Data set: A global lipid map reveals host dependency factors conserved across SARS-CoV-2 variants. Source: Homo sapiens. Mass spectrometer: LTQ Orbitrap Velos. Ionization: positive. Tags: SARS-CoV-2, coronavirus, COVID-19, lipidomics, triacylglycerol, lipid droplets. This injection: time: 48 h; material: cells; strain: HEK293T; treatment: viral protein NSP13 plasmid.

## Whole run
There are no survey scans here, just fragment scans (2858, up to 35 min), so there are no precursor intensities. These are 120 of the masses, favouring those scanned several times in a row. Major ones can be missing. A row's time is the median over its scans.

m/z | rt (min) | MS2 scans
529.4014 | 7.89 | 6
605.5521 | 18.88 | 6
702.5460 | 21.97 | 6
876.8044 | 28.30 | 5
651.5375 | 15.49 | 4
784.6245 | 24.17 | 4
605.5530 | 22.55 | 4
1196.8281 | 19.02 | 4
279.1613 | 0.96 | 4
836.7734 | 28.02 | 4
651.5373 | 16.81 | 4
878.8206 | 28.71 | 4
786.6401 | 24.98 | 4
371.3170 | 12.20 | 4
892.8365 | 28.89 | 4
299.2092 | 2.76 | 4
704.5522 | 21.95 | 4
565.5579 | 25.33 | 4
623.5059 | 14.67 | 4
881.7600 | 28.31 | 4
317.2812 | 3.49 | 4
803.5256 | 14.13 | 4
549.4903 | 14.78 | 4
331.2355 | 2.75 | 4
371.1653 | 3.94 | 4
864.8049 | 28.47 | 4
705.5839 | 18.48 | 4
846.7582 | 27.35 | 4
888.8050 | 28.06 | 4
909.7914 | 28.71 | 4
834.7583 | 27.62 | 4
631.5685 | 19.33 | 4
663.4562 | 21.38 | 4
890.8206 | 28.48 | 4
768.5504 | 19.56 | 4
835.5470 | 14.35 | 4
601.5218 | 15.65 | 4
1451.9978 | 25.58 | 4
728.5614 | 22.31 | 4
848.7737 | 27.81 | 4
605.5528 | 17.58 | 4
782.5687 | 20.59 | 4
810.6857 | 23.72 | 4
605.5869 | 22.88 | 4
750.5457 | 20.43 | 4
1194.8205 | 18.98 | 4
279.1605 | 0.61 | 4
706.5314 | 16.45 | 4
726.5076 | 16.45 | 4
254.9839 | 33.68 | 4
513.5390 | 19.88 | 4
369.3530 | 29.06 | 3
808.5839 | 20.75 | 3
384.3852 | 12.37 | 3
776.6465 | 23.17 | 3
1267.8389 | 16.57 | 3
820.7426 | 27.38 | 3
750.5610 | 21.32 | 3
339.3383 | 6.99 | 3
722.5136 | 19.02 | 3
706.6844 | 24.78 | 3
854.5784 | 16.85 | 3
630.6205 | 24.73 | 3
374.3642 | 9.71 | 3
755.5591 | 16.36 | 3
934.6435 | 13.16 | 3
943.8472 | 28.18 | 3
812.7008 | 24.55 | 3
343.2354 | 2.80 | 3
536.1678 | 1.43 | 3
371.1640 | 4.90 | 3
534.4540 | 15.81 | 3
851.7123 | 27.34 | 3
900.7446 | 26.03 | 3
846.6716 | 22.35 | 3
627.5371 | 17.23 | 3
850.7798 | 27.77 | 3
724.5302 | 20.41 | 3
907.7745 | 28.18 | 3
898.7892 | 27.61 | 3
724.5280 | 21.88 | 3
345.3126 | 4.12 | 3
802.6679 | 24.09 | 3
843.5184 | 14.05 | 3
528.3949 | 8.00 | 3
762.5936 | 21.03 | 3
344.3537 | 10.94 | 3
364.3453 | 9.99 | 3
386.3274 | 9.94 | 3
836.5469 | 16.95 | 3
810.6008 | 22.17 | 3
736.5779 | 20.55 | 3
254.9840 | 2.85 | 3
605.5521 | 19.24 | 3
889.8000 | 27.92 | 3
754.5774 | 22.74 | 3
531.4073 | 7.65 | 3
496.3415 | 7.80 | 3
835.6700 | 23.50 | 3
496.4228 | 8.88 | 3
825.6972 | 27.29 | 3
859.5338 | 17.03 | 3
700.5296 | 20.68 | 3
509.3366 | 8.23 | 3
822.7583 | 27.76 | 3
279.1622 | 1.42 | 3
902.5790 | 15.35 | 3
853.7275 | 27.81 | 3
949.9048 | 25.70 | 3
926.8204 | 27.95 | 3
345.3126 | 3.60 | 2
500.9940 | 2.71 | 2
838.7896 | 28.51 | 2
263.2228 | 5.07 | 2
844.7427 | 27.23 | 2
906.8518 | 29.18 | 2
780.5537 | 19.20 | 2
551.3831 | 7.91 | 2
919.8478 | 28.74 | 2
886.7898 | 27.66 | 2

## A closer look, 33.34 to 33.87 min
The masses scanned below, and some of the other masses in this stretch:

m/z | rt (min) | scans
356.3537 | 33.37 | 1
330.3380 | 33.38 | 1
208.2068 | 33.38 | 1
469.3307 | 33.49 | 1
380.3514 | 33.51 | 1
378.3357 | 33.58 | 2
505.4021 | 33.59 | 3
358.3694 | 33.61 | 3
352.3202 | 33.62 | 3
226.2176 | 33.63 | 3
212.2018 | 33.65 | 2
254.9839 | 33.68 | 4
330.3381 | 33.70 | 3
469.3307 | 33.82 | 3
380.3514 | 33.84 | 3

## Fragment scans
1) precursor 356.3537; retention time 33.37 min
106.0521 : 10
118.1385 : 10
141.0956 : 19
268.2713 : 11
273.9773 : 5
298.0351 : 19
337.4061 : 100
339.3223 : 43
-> Ion formula C22H46NO2+; adduct and structure open. Much of the strong signal is not assigned to this ion.

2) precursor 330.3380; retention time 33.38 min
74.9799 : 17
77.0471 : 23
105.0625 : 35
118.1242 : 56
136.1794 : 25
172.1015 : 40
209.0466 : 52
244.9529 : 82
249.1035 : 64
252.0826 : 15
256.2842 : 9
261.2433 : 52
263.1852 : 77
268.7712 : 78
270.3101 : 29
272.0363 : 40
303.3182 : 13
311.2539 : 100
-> Tentative composition C20H44NO2+. Much of the strong signal is not assigned to this ion.

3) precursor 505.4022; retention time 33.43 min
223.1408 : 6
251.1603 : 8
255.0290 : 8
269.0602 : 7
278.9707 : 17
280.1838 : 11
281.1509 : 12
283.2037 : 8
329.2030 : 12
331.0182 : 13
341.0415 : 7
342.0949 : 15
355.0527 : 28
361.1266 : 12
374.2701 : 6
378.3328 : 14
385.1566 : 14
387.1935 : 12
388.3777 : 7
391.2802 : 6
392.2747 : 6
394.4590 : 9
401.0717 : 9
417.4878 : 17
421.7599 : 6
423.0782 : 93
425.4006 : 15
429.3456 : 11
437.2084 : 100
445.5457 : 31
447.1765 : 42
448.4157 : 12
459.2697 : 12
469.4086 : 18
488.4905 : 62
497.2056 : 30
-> Tentative composition C30H53N2O4+. A better scan would help confirm this. Much of the strong signal is not assigned to this ion.

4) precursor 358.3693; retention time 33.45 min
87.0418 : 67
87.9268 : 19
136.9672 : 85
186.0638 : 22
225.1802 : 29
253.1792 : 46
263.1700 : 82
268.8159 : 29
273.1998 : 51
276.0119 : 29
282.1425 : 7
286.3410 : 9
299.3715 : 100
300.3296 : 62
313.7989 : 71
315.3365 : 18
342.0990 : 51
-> Tentative composition C22H48NO2+. Much of the strong signal is not assigned to this ion.

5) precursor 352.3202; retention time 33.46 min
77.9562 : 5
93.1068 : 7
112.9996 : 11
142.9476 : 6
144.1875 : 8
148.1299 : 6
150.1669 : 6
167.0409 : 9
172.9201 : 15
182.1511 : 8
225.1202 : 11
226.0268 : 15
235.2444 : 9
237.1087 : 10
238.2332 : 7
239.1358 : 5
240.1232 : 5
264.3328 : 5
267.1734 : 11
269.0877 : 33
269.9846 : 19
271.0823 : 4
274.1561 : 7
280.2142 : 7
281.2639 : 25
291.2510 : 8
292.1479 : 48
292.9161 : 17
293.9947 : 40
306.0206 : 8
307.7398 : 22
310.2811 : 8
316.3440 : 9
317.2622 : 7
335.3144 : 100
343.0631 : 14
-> Ion formula C20H43NNaO2+; adduct and structure open. Another ion of the same compound would help confirm this. Much of the strong signal is not assigned to this ion.

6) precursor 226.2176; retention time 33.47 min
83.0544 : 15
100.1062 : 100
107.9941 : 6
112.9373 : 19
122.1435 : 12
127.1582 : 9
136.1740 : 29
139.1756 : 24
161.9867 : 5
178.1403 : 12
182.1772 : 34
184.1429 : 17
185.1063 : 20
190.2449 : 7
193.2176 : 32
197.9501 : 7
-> Tentative composition C14H28NO+. A better scan would help confirm this. Much of the strong signal is not assigned to this ion.

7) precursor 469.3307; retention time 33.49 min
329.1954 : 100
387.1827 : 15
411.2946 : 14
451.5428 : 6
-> Tentative composition C28H46NaO4+. A better scan would help confirm this. Much of the strong signal is not assigned to this ion.

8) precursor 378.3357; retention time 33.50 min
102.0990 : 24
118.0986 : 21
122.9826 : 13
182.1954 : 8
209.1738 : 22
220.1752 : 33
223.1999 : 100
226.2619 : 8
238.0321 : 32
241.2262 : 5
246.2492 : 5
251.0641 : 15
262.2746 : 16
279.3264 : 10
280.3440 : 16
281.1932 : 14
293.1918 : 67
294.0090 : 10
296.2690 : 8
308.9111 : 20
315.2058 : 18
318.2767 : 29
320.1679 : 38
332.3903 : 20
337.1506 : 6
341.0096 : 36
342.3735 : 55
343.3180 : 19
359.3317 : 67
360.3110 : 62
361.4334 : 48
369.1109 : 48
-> Tentative composition C22H45NNaO2+. Another ion of the same compound would help confirm this. Much of the strong signal is not assigned to this ion.

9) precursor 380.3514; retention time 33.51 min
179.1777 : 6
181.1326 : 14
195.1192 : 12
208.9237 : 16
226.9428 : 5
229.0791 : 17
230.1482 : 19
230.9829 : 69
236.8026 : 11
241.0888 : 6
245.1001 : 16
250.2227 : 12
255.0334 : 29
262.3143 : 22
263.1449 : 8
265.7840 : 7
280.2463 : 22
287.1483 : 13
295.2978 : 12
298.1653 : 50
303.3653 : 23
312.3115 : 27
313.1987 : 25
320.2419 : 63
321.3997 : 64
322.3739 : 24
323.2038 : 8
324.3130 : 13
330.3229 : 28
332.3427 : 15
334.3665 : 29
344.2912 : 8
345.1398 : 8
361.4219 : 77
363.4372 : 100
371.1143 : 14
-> Tentative composition C22H47NNaO2+. Another ion of the same compound would help confirm this. Much of the strong signal is not assigned to this ion.

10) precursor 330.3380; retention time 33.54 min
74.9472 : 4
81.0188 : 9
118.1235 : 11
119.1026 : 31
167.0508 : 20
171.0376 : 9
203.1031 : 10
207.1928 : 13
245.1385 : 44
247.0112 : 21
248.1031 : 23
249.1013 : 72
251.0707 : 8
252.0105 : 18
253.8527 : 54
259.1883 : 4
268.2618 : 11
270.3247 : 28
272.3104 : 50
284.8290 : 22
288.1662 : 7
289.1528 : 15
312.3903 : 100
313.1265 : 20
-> Tentative composition C20H44NO2+. Much of the strong signal is not assigned to this ion.

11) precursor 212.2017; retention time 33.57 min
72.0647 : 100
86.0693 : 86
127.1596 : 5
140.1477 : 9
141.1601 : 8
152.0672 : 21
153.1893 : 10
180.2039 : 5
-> Tentative composition C13H26NO+. A better scan would help confirm this. Much of the strong signal is not assigned to this ion.

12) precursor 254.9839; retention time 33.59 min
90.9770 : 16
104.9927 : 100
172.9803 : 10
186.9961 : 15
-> Likely salt cluster ion: C5H7O6Na4+. Estimated probability 0.97.

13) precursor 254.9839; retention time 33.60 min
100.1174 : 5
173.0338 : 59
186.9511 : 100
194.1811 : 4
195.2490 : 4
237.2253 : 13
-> Likely salt cluster ion: C5H7O6Na4+. A better scan would help confirm this. Estimated probability 0.95.

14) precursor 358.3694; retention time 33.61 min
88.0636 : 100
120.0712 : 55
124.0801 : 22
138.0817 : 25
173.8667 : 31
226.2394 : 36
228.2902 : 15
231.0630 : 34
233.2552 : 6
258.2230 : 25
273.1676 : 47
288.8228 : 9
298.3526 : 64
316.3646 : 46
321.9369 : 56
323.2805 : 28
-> Tentative composition C22H48NO2+.

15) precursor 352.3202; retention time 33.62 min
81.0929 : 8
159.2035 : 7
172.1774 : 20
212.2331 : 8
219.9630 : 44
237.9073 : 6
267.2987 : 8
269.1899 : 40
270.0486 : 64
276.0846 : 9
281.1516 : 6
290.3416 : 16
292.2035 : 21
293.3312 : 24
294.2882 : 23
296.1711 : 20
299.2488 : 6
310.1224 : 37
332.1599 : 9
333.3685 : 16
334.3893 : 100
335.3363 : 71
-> Tentative composition C20H43NNaO2+. Another ion of the same compound would help confirm this. Much of the strong signal is not assigned to this ion.

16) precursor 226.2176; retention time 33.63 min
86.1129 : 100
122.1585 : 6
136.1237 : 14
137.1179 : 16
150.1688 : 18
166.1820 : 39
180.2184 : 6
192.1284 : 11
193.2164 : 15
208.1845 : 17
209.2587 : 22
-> Tentative composition C14H28NO+. A better scan would help confirm this. Much of the strong signal is not assigned to this ion.

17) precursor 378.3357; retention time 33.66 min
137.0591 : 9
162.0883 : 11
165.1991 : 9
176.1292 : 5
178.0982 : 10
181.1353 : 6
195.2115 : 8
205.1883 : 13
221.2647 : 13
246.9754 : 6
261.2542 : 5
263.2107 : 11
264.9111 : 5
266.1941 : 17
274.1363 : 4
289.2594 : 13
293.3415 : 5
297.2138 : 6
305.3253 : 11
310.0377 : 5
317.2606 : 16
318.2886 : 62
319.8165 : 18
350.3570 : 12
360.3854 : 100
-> Tentative composition C22H45NNaO2+. Another ion of the same compound would help confirm this. Much of the strong signal is not assigned to this ion.

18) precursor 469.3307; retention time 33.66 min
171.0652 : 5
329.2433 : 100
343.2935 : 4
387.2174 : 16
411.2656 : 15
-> Tentative composition C28H46NaO4+. A better scan would help confirm this.

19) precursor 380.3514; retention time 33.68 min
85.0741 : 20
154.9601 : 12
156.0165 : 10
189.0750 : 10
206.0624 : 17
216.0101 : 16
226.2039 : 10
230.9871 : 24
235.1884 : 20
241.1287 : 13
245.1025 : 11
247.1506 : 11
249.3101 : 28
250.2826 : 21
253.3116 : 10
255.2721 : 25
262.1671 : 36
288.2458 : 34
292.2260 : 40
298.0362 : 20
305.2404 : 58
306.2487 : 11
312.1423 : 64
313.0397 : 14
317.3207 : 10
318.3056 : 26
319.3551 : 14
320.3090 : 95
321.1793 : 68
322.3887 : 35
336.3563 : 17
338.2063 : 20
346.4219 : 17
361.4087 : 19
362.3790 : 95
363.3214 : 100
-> Tentative composition C22H47NNaO2+. Another ion of the same compound would help confirm this. Much of the strong signal is not assigned to this ion.

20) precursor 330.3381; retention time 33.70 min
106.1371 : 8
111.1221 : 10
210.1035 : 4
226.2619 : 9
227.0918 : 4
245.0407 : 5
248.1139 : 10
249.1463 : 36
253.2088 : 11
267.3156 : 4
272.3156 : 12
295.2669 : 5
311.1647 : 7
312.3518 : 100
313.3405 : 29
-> Tentative composition C20H44NO2+. Much of the strong signal is not assigned to this ion.

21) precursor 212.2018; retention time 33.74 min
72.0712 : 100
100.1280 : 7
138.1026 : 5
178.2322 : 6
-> Tentative composition C13H26NO+. Much of the strong signal is not assigned to this ion.

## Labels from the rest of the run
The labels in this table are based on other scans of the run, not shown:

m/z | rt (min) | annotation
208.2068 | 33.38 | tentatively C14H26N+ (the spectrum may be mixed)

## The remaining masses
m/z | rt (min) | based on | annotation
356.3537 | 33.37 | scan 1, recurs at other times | probably C22H46NO2+ (the spectrum may be mixed) (perhaps background, or a peak's tail)
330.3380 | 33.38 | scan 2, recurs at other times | tentatively C20H44NO2+ (the spectrum may be mixed) (perhaps background, or a peak's tail)
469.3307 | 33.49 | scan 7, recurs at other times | tentatively C28H46NaO4+ (the spectrum may be mixed) (perhaps background, or a peak's tail)
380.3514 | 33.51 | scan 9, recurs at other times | tentatively C22H47NNaO2+ (the spectrum may be mixed) (perhaps background, or a peak's tail)
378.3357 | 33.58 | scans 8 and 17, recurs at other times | tentatively C22H45NNaO2+ (the spectrum may be mixed) (perhaps background, or a peak's tail)
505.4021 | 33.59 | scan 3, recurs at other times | tentatively C30H53N2O4+ (the spectrum may be mixed) (perhaps background, or a peak's tail)
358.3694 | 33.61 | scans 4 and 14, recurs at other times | tentatively C22H48NO2+ (the spectrum may be mixed) (perhaps background, or a peak's tail)
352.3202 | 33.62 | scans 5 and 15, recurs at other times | probably C20H43NNaO2+ (the spectrum may be mixed) (perhaps background, or a peak's tail)
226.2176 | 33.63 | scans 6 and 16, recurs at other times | tentatively C14H28NO+ (the spectrum may be mixed) (perhaps background, or a peak's tail)
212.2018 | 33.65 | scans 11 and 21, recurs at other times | tentatively C13H26NO+ (the spectrum may be mixed) (perhaps background, or a peak's tail)
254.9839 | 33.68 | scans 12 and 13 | probably a salt cluster ion
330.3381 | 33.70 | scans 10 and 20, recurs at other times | tentatively C20H44NO2+ (the spectrum may be mixed) (perhaps background, or a peak's tail)
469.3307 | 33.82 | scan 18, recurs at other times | tentatively C28H46NaO4+ (perhaps background, or a peak's tail)
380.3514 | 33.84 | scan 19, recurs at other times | tentatively C22H47NNaO2+ (the spectrum may be mixed) (perhaps background, or a peak's tail)